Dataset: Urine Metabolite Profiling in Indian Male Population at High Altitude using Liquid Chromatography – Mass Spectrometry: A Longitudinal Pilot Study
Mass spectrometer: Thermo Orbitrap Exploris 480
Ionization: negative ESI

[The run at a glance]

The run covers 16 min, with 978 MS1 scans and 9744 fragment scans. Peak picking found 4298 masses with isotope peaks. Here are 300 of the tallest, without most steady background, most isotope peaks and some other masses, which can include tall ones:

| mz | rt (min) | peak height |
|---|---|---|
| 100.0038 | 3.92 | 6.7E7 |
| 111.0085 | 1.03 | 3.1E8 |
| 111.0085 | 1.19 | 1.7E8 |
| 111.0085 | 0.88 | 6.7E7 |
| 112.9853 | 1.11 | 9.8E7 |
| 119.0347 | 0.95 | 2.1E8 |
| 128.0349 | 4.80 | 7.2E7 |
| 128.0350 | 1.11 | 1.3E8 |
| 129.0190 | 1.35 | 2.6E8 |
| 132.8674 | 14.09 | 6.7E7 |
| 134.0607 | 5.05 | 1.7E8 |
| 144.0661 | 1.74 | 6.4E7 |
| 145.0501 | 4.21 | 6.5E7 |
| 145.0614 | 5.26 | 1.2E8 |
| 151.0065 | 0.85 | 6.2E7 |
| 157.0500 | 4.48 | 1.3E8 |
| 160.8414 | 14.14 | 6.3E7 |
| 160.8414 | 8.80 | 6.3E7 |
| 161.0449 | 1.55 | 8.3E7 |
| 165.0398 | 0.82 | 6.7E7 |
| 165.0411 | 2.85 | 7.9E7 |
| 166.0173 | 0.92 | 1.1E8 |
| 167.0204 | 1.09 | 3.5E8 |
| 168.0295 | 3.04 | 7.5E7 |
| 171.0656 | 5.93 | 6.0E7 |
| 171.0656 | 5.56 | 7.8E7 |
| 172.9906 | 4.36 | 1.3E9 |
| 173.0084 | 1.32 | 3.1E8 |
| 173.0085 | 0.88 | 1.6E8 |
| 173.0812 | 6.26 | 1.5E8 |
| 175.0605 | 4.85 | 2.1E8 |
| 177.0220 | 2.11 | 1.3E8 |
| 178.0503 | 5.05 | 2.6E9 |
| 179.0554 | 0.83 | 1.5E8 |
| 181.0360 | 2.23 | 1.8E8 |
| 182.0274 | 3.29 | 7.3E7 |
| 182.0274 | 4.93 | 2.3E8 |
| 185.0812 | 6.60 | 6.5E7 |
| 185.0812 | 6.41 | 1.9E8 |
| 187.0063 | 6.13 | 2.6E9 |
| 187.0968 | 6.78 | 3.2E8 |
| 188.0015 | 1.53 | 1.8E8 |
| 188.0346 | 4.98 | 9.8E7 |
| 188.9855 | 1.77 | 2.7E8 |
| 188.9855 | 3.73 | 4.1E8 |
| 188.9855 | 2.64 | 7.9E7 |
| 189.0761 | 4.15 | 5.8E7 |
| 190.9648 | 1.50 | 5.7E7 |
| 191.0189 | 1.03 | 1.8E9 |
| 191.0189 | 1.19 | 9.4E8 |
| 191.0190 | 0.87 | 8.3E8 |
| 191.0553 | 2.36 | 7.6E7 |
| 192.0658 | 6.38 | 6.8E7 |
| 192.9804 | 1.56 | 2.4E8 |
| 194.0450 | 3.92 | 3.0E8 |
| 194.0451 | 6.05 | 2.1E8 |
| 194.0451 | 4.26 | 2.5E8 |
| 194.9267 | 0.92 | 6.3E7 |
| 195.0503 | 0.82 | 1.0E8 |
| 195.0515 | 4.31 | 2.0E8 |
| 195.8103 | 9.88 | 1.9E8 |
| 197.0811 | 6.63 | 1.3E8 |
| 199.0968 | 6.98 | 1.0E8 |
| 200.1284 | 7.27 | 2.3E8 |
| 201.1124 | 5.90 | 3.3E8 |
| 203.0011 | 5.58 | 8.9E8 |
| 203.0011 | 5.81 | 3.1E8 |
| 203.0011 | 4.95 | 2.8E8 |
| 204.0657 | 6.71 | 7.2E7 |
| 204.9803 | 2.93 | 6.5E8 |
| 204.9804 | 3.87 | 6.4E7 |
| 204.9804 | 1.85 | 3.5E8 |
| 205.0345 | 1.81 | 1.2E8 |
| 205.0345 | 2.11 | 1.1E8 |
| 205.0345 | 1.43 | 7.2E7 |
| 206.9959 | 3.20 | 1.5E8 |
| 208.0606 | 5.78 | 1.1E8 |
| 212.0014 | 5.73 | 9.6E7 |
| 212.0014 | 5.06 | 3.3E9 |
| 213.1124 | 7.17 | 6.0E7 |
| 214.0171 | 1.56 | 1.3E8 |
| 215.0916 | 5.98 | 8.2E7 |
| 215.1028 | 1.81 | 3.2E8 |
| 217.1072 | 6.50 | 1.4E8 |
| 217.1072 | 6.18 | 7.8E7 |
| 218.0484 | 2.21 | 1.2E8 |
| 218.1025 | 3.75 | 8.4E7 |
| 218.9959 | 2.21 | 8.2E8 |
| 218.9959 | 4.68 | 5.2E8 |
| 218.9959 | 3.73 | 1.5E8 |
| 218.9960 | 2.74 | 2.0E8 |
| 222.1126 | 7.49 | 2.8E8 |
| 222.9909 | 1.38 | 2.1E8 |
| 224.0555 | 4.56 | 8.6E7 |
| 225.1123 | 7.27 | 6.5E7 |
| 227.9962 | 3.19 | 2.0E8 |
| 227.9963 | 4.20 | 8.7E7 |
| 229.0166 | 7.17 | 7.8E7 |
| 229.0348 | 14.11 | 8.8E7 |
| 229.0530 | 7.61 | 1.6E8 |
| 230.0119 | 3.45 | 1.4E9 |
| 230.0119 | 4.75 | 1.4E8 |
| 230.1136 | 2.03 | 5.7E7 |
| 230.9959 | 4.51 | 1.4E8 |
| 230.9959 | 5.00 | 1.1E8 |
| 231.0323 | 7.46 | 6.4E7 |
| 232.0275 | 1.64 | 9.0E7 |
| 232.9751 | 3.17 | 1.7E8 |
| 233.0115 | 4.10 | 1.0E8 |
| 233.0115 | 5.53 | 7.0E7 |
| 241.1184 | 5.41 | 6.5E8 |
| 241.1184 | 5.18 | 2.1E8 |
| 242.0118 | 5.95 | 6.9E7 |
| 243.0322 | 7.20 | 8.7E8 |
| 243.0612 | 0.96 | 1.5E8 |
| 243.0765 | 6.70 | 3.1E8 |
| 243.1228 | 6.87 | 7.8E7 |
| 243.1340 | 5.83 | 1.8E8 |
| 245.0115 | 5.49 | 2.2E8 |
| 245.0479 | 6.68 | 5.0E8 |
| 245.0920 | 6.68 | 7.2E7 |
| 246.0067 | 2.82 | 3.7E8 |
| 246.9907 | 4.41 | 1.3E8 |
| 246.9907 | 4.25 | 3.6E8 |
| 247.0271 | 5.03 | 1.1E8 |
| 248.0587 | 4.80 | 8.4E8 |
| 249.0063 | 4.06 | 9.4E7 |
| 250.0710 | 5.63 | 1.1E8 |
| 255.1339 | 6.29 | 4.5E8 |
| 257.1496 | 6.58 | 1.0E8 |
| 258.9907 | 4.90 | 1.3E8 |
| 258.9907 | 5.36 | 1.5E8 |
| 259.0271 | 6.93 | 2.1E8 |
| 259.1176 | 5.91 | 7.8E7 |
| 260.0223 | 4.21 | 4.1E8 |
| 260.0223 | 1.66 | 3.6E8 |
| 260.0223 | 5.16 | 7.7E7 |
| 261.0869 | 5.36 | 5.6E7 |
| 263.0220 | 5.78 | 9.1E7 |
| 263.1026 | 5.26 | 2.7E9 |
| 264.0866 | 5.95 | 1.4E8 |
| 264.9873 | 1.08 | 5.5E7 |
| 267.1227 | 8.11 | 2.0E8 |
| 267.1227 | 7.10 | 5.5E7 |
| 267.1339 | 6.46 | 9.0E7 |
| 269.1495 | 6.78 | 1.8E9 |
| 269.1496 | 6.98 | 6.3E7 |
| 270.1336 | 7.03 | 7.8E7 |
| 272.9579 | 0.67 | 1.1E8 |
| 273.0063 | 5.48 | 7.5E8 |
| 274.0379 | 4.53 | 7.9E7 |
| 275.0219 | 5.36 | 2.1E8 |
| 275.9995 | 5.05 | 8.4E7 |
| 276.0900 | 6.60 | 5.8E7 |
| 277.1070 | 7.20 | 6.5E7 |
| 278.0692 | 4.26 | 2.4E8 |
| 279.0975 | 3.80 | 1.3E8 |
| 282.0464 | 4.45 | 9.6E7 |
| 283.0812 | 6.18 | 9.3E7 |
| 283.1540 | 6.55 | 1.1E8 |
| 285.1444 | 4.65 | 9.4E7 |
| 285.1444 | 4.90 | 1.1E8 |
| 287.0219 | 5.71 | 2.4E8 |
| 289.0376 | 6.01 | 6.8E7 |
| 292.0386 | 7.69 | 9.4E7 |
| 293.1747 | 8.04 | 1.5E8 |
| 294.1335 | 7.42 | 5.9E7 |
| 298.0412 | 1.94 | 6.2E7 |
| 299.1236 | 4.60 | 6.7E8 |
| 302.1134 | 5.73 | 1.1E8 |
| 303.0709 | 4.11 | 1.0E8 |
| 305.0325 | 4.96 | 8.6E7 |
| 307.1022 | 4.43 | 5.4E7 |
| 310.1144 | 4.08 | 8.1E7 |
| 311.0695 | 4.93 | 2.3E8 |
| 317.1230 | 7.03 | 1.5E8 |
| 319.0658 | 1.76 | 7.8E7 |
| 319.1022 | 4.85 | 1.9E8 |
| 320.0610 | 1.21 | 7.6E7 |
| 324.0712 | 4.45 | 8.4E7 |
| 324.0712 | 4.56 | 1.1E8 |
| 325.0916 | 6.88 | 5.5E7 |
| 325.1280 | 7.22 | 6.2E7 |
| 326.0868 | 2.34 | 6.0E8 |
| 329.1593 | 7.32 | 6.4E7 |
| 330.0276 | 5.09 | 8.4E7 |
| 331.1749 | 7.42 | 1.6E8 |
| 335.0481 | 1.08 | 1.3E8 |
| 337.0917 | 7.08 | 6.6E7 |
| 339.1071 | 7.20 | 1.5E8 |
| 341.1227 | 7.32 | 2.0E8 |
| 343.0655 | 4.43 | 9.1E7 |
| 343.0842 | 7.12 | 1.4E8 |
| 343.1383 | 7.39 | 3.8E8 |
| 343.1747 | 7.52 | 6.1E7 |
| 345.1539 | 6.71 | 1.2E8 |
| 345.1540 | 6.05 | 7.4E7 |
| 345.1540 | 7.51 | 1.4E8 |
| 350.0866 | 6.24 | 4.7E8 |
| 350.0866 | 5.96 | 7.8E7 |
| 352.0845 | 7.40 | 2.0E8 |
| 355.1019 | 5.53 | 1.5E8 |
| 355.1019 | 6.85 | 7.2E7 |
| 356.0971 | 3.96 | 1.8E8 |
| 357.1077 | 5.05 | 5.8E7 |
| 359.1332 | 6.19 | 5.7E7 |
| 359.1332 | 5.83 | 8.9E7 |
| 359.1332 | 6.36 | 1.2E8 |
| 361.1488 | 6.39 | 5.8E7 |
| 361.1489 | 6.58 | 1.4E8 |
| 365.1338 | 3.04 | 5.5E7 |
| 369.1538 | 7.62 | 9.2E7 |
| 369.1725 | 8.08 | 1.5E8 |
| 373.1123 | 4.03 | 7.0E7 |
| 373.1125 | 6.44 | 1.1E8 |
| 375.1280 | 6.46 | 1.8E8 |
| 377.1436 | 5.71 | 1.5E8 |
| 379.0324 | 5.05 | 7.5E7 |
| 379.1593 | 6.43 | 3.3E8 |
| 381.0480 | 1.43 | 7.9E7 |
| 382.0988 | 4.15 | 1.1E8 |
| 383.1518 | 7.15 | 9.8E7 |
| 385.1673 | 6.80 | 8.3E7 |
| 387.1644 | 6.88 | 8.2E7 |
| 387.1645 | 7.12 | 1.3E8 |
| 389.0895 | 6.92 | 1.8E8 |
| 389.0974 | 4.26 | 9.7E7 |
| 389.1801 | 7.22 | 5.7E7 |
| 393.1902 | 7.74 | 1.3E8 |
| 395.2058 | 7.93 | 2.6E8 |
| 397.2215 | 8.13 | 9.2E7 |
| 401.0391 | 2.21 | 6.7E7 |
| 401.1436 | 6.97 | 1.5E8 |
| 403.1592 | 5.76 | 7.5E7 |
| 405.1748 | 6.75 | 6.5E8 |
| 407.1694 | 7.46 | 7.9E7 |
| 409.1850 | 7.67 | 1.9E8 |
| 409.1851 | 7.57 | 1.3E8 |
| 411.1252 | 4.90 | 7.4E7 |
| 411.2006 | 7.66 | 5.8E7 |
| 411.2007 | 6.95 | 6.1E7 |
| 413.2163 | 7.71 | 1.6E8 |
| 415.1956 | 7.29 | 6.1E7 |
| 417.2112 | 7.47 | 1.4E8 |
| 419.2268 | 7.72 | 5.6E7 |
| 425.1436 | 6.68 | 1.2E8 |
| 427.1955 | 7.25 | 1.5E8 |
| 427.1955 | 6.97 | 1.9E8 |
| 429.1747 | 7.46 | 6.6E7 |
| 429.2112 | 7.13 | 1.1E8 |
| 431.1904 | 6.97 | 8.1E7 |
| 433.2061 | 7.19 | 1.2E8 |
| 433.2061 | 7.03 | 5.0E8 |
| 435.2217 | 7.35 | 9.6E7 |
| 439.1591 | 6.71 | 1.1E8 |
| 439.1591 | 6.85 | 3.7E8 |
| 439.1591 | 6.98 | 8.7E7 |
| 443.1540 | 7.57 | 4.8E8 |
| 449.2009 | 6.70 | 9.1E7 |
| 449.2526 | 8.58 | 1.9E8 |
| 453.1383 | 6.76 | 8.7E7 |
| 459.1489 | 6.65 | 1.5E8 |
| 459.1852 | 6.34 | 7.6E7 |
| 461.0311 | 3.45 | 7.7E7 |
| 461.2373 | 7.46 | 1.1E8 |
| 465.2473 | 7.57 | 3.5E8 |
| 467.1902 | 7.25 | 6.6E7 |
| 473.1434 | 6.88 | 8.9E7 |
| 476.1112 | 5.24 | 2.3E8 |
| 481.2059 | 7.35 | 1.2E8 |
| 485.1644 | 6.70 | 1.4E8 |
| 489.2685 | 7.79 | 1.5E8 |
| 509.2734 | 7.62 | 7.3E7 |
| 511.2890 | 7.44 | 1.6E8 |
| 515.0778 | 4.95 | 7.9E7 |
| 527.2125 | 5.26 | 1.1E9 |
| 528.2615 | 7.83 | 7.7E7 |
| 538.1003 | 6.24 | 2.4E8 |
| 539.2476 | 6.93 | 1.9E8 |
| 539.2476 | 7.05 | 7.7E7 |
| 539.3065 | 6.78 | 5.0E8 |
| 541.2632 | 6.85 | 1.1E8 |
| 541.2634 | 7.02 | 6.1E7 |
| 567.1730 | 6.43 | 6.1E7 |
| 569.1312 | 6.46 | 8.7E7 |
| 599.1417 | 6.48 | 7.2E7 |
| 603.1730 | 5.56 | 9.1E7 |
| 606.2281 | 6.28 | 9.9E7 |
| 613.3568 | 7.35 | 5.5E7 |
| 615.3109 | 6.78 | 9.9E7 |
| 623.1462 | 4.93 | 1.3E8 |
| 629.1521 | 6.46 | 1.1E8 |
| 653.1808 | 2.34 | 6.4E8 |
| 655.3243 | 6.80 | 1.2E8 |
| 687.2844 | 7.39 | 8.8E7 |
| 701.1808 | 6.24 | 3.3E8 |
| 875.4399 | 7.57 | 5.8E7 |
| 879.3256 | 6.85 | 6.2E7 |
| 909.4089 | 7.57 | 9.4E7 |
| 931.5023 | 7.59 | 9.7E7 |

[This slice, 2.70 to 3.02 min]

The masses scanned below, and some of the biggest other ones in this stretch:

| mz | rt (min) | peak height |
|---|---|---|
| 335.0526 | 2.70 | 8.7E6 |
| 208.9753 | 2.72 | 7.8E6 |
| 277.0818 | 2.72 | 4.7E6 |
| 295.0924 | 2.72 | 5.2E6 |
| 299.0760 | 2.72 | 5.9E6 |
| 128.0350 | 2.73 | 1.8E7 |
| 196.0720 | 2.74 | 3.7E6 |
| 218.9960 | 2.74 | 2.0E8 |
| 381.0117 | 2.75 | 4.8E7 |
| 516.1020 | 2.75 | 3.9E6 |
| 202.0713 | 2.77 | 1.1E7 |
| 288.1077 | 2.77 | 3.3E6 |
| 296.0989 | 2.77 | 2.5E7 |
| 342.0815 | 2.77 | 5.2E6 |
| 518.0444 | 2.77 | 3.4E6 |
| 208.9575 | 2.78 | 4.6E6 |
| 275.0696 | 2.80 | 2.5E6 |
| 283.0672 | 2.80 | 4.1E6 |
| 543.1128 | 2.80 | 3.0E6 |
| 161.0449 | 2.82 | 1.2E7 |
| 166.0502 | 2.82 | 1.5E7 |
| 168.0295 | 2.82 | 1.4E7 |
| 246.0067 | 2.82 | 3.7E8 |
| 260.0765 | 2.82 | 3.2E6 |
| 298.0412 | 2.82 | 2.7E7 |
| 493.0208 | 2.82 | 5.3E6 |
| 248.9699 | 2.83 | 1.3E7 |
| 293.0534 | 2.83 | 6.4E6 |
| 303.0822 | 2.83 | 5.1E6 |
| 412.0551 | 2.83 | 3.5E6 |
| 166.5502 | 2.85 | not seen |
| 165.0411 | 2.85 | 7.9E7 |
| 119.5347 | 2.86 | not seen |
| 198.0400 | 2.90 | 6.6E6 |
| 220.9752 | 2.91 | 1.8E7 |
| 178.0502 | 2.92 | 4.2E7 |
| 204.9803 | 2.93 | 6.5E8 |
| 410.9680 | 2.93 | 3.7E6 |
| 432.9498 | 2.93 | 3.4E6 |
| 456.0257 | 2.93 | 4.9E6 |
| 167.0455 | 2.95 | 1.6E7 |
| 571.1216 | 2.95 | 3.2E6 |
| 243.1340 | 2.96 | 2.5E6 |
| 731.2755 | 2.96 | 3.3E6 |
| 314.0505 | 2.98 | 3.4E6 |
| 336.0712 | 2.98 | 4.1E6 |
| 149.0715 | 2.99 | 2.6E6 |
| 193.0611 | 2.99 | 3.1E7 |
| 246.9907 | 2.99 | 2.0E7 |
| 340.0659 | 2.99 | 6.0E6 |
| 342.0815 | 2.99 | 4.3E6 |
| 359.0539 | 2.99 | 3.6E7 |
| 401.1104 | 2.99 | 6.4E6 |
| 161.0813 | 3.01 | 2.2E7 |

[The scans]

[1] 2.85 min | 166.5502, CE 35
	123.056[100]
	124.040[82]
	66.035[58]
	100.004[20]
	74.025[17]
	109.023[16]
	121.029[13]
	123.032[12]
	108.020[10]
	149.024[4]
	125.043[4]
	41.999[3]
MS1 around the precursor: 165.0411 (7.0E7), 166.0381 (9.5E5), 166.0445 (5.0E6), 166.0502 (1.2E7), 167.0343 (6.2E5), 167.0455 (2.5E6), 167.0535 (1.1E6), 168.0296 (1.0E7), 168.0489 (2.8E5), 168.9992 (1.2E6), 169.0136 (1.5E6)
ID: Unknown.

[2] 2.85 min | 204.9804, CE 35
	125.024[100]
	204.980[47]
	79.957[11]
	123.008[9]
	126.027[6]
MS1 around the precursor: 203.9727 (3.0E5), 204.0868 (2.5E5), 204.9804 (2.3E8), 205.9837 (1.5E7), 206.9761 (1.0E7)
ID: Ion C6H5O6S-, likely [M-H]- of C6H6O6S; structure open. Estimated probability 1.00. Likely class: Organic sulfuric acids and derivatives.
Assigned peaks:
204.980: C6H5O6S- (precursor)
125.024: C6H5O3- (loss of SO3)
Possible structures for C6H6O6S [M-H]- (probability):
Pyrogallol-2-O-sulfate, O=S(=O)(O)Oc1c(O)cccc1O (0.06)
4-hydroxycatechol sulfate, O=S(=O)(O)Oc1cc(O)ccc1O (0.06)
Pyrogallol-1-O-sulphate, O=S(=O)(O)Oc1cccc(O)c1O (0.04)
(3,4-dihydroxyphenyl) hydrogen sulfate, O=S(=O)(O)Oc1ccc(O)c(O)c1 (in silico) (0.04)
other (0.80)

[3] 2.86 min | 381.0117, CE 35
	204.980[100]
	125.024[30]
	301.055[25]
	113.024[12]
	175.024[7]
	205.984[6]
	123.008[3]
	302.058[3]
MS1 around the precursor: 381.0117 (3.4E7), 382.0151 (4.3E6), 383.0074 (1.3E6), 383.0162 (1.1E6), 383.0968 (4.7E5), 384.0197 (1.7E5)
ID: Ion C12H13O12S-, likely [M-H]- of C12H14O12S; structure open. Estimated probability 0.99. Likely class: Organooxygen compounds.
Assigned peaks:
301.055: C12H13O9- (loss of SO3)
204.980: C6H5O6S-
175.024: C6H7O6-
125.024: C6H5O3-
113.024: C5H5O3-

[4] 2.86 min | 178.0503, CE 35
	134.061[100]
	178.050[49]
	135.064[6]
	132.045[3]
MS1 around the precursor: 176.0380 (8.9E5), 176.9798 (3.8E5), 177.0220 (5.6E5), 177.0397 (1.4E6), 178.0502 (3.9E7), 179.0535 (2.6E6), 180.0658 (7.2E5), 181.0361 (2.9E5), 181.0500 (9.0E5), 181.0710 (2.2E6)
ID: The ion is C9H8NO3-. Estimated probability 1.00.
Assigned peaks:
178.050: C9H8NO3- (precursor)
134.061: C8H8NO- (loss of CO2)

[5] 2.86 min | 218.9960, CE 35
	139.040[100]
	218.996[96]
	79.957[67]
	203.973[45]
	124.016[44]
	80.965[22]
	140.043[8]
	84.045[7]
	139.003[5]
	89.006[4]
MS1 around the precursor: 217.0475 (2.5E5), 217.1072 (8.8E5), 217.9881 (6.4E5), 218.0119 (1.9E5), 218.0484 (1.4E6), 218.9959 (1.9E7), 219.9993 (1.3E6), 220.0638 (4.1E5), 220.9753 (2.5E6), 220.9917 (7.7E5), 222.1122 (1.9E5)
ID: Ion C7H7O6S-, likely [M-H]- of C7H8O6S; structure open. Estimated probability 1.00. Likely class: Organic sulfuric acids and derivatives.
Assigned peaks:
218.996: C7H7O6S- (precursor)
203.973: C6H4O6S-•
139.040: C7H7O3- (loss of SO3)
124.016: C6H4O3-•
80.965: HO3S-
Possible structures for C7H8O6S [M-H]- (probability):
COc1cc(OS(=O)(=O)O)ccc1O (in silico) (0.13)
(4-hydroxy-2-methoxyphenyl) hydrogen sulfate, COc1cc(O)ccc1OS(=O)(=O)O (0.09)
2-methylpyrogallol sulfate, COc1c(O)cccc1OS(=O)(=O)O (0.06)
other (0.72)

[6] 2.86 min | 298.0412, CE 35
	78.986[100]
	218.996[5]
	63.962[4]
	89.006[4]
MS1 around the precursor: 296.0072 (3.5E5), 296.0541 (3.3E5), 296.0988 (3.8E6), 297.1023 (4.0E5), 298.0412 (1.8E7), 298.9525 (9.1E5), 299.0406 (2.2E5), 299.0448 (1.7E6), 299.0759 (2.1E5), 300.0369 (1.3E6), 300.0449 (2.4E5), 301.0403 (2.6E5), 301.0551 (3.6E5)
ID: Ion C9H16NO6S2-, likely [M-H]- of C9H17NO6S2; structure open. Estimated probability 0.96. Likely class: Carboxylic acids and derivatives.
Assigned peaks:
218.996: C7H7O6S-
78.986: CH3O2S-

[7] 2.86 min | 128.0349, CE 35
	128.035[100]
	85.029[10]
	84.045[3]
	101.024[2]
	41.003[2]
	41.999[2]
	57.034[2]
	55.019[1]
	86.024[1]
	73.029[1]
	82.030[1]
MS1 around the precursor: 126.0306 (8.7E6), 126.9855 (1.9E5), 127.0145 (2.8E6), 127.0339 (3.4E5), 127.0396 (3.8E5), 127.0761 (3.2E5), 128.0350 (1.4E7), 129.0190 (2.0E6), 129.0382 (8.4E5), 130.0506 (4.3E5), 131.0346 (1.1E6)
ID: The ion is C5H6NO3-. Estimated probability 1.00.
Assigned peaks:
128.035: C5H6NO3- (precursor)
101.024: C4H5O3- (loss of HCN)
86.024: C3H4NO2- (loss of C2H2O)
85.029: C4H5O2- (loss of HNCO)
84.045: C4H6NO- (loss of CO2)
82.030: C4H4NO- (loss of CH2O2)
73.029: C3H5O2- (loss of C2HNO)
57.034: C3H5O- (loss of C2HNO2)
55.019: C3H3O- (loss of C2H3NO2)
41.999: CNO- (loss of C4H6O2)
41.003: C2HO- (loss of C3H5NO2)

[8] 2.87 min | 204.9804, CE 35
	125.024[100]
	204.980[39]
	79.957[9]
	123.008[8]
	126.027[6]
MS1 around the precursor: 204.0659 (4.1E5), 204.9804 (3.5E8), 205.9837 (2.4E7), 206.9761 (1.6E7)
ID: Ion C6H5O6S-, likely [M-H]- of C6H6O6S; structure open. Estimated probability 1.00. Likely class: Organic sulfuric acids and derivatives.
Assigned peaks:
204.980: C6H5O6S- (precursor)
125.024: C6H5O3- (loss of SO3)
Possible structures for C6H6O6S [M-H]- (probability):
Pyrogallol-2-O-sulfate, O=S(=O)(O)Oc1c(O)cccc1O (0.06)
4-hydroxycatechol sulfate, O=S(=O)(O)Oc1cc(O)ccc1O (0.06)
Pyrogallol-1-O-sulphate, O=S(=O)(O)Oc1cccc(O)c1O (0.04)
(3,4-dihydroxyphenyl) hydrogen sulfate, O=S(=O)(O)Oc1ccc(O)c(O)c1 (in silico) (0.04)
other (0.80)

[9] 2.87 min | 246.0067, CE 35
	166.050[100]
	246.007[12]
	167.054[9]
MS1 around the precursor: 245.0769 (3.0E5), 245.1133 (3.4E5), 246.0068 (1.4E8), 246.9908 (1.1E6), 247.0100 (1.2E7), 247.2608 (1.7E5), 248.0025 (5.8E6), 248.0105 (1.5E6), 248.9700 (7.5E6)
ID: Ion C8H8NO6S-, likely [M-H]- of C8H9NO6S; structure open. Estimated probability 1.00. Likely class: Organic sulfuric acids and derivatives.
Assigned peaks:
246.007: C8H8NO6S- (precursor)
166.050: C8H8NO3- (loss of SO3)

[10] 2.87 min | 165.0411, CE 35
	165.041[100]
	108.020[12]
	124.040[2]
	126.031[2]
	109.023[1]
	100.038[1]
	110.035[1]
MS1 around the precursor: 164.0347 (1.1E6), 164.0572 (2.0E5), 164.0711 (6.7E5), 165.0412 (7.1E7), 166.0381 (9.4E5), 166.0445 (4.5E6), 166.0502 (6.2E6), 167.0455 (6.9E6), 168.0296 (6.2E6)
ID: The ion is C6H5N4O2-. Estimated probability 1.00.
Assigned peaks:
165.041: C6H5N4O2- (precursor)
126.031: C4H4N3O2- (loss of C2HN)
110.035: C4H4N3O- (loss of C2HNO)
108.020: C4H2N3O- (loss of C2H3NO)

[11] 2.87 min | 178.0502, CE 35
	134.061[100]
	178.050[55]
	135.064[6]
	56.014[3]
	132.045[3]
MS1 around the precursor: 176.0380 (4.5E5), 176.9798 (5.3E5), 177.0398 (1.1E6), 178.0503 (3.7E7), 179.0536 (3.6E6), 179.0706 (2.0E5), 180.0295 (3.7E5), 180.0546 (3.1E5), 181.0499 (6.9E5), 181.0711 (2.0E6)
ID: The ion is C9H8NO3-. Estimated probability 1.00.
Assigned peaks:
178.050: C9H8NO3- (precursor)
134.061: C8H8NO- (loss of CO2)

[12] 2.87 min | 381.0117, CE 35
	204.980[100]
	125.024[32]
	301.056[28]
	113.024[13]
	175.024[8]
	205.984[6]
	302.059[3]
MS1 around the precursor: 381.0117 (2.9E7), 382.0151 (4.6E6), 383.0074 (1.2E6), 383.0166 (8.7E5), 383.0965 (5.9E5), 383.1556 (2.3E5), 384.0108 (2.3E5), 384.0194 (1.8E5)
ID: Ion C12H13O12S-, likely [M-H]- of C12H14O12S; structure open. Estimated probability 0.99. Likely class: Organooxygen compounds.
Assigned peaks:
301.056: C12H13O9- (loss of SO3)
204.980: C6H5O6S-
175.024: C6H7O6-
125.024: C6H5O3-
113.024: C5H5O3-

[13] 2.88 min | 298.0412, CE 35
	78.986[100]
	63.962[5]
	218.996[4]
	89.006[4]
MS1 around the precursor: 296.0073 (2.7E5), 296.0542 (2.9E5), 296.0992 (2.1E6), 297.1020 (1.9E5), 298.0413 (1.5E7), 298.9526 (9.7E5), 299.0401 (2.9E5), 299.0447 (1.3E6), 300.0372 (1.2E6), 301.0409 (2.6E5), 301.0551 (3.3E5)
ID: Ion C9H16NO6S2-, likely [M-H]- of C9H17NO6S2; structure open. Estimated probability 0.97. Likely class: Carboxylic acids and derivatives.
Assigned peaks:
78.986: CH3O2S-
Possible structures for C9H17NO6S2 [M-H]- (probability):
CC(=O)NC(CSCCC(O)S(C)(=O)=O)C(=O)O (in silico) (0.13)
other (0.87)

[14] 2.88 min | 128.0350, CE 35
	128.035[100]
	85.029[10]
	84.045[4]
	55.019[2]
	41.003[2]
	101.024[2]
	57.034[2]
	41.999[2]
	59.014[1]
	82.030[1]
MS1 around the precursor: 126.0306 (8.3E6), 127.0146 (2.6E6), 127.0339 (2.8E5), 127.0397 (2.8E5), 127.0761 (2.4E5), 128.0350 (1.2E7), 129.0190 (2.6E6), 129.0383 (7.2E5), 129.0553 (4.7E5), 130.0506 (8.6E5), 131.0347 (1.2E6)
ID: The ion is C5H6NO3-. Estimated probability 1.00.
Assigned peaks:
128.035: C5H6NO3- (precursor)
101.024: C4H5O3- (loss of HCN)
85.029: C4H5O2- (loss of HNCO)
84.045: C4H6NO- (loss of CO2)
82.030: C4H4NO- (loss of CH2O2)
59.014: C2H3O2- (loss of C3H3NO)
57.034: C3H5O- (loss of C2HNO2)
55.019: C3H3O- (loss of C2H3NO2)
41.999: CNO- (loss of C4H6O2)
41.003: C2HO- (loss of C3H5NO2)

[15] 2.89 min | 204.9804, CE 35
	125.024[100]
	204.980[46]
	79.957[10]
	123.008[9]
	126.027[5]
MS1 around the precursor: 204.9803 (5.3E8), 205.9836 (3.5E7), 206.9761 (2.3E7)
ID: Ion C6H5O6S-, likely [M-H]- of C6H6O6S; structure open. Estimated probability 1.00. Likely class: Organic sulfuric acids and derivatives.
Assigned peaks:
204.980: C6H5O6S- (precursor)
125.024: C6H5O3- (loss of SO3)
Possible structures for C6H6O6S [M-H]- (probability):
Pyrogallol-2-O-sulfate, O=S(=O)(O)Oc1c(O)cccc1O (0.06)
4-hydroxycatechol sulfate, O=S(=O)(O)Oc1cc(O)ccc1O (0.06)
Pyrogallol-1-O-sulphate, O=S(=O)(O)Oc1cccc(O)c1O (0.04)
(3,4-dihydroxyphenyl) hydrogen sulfate, O=S(=O)(O)Oc1ccc(O)c(O)c1 (in silico) (0.04)
other (0.80)

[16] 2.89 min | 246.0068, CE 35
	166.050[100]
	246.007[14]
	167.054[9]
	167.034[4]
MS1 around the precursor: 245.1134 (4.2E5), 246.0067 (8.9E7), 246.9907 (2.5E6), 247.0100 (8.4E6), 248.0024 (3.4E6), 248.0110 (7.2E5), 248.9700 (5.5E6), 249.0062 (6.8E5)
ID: Ion C8H8NO6S-, likely [M-H]- of C8H9NO6S; structure open. Estimated probability 1.00. Likely class: Organic sulfuric acids and derivatives.
Assigned peaks:
246.007: C8H8NO6S- (precursor)
167.034: C8H7O4- (loss of HNO2S)
166.050: C8H8NO3- (loss of SO3)

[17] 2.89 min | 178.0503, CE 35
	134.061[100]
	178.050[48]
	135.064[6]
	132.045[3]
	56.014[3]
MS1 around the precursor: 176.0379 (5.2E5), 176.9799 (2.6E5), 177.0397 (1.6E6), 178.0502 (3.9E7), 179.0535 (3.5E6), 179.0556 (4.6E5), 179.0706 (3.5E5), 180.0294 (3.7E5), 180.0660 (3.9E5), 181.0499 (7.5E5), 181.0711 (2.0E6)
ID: The ion is C9H8NO3-. Estimated probability 1.00.
Assigned peaks:
178.050: C9H8NO3- (precursor)
134.061: C8H8NO- (loss of CO2)

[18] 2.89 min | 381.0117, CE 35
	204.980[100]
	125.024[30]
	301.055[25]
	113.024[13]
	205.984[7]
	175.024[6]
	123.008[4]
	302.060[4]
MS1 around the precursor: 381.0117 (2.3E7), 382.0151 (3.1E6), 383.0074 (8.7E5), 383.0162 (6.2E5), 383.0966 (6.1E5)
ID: Ion C12H13O12S-, likely [M-H]- of C12H14O12S; structure open. Estimated probability 0.99. Likely class: Organooxygen compounds.
Assigned peaks:
301.055: C12H13O9- (loss of SO3)
204.980: C6H5O6S-
175.024: C6H7O6-
125.024: C6H5O3-
113.024: C5H5O3-

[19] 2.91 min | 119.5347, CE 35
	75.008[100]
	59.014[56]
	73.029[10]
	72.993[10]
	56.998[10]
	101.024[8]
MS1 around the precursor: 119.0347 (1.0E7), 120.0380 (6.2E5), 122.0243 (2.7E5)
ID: Unknown.

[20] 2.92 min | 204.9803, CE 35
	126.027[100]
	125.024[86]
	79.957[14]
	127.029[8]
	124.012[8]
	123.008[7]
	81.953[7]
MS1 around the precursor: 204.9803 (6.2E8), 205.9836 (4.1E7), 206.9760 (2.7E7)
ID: Ion C6H5O6S-, likely [M-H]- of C6H6O6S; structure open. Estimated probability 0.99.
Assigned peaks:
125.024: C6H5O3- (loss of SO3)
Possible structures for C6H6O6S [M-H]- (probability):
Pyrogallol-1-O-sulphate, O=S(=O)(O)Oc1cccc(O)c1O (0.05)
Pyrogallol-2-O-sulfate, O=S(=O)(O)Oc1c(O)cccc1O (0.05)
4-hydroxycatechol sulfate, O=S(=O)(O)Oc1cc(O)ccc1O (0.05)
(3,4-dihydroxyphenyl) hydrogen sulfate, O=S(=O)(O)Oc1ccc(O)c(O)c1 (in silico) (0.03)
other (0.82)

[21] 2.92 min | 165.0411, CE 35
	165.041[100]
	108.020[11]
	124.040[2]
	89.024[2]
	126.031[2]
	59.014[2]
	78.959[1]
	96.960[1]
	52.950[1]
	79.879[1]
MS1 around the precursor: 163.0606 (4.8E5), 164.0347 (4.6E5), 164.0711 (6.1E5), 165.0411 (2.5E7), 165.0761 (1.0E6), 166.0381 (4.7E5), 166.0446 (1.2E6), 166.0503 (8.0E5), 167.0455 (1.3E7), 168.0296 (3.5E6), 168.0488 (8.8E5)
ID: The ion is C6H5N4O2-. This scan alone may not settle the call. Estimated probability 0.98.
Assigned peaks:
165.041: C6H5N4O2- (precursor)
126.031: C4H4N3O2- (loss of C2HN)
108.020: C4H2N3O- (loss of C2H3NO)
59.014: C2H3O2-

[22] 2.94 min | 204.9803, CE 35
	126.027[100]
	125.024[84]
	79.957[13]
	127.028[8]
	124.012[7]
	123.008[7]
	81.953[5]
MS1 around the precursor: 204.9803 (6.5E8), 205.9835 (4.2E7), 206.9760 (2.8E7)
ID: Ion C6H5O6S-, likely [M-H]- of C6H6O6S; structure open. Some main peaks are unassigned, so the spectrum may be mixed.

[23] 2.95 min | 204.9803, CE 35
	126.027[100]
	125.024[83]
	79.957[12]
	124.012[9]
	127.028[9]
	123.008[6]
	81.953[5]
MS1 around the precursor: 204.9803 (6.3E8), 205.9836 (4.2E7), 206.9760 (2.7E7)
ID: Ion C6H5O6S-, likely [M-H]- of C6H6O6S; structure open. Some main peaks are unassigned, so the spectrum may be mixed.

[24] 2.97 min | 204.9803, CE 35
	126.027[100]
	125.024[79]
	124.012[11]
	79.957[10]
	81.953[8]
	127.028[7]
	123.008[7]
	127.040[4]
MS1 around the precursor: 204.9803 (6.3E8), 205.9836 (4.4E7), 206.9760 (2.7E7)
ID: Ion C6H5O6S-, likely [M-H]- of C6H6O6S; structure open. Some main peaks are unassigned, so the spectrum may be mixed.

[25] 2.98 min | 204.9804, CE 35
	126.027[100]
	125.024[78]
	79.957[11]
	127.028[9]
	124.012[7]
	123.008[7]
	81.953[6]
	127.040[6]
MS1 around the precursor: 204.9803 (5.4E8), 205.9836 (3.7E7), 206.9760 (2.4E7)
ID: Ion C6H5O6S-, likely [M-H]- of C6H6O6S; structure open. Some main peaks are unassigned, so the spectrum may be mixed.

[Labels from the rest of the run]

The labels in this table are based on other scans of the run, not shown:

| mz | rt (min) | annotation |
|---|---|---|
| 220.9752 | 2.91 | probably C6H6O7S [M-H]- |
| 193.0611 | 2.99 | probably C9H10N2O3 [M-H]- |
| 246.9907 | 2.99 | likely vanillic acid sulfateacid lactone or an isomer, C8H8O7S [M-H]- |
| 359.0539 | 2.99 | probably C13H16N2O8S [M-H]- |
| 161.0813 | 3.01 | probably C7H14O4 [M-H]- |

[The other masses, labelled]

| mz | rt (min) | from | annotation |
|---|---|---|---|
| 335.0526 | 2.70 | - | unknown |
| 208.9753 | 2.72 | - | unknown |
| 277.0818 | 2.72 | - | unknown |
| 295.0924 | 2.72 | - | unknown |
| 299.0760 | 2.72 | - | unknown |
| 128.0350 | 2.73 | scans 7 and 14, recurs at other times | C5H6NO3- (perhaps background, or a peak's tail) |
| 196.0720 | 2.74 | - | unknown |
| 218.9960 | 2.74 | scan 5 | probably C7H8O6S [M-H]- |
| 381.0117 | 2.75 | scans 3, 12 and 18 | probably C12H14O12S [M-H]- |
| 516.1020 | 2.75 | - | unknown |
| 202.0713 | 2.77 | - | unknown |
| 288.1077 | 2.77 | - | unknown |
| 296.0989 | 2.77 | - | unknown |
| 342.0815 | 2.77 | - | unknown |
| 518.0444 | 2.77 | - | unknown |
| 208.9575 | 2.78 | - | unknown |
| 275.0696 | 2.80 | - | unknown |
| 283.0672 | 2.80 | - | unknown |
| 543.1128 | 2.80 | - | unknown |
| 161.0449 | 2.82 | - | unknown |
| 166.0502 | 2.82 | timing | probably an in-source fragment of the molecule that gives 246.0067 (C8H9NO6S) |
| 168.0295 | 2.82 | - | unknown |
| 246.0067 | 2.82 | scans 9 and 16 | probably C8H9NO6S [M-H]- |
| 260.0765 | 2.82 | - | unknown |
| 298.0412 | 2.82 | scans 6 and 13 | probably C9H17NO6S2 [M-H]- |
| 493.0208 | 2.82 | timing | probably [2M-H]- of the molecule that gives 246.0067 (C8H9NO6S) |
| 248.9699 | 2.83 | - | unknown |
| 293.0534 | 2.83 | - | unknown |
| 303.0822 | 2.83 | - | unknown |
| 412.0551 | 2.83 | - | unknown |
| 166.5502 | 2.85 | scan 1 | unknown |
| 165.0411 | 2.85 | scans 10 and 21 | C6H5N4O2- |
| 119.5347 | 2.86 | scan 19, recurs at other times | unknown (perhaps background, or a peak's tail) |
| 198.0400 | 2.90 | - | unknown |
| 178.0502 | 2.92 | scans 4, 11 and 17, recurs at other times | C9H8NO3- (perhaps background, or a peak's tail) |
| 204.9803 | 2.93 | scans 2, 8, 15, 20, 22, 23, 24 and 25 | probably C6H6O6S [M-H]- |
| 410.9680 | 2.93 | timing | probably [2M-H]- of the molecule that gives 204.9803 (C6H6O6S) |
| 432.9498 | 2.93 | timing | probably [2M+Na-2H]- of the molecule that gives 204.9803 (C6H6O6S) |
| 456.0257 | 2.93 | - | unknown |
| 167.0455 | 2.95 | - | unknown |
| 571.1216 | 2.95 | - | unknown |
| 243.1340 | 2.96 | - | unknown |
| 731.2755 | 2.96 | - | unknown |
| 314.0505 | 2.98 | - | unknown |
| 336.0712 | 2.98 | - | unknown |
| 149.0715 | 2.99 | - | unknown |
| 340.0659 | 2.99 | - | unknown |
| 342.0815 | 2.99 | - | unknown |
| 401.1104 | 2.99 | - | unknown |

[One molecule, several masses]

- At 2.82 min, 3 masses probably come from one molecule, C8H9NO6S: 246.0067 [M-H]-, 493.0208 [2M-H]- and 166.0502 fragment.
- At 2.93 min, 3 masses probably come from one molecule, C6H6O6S: 204.9803 [M-H]-, 410.9680 [2M-H]- and 432.9498 [2M+Na-2H]-.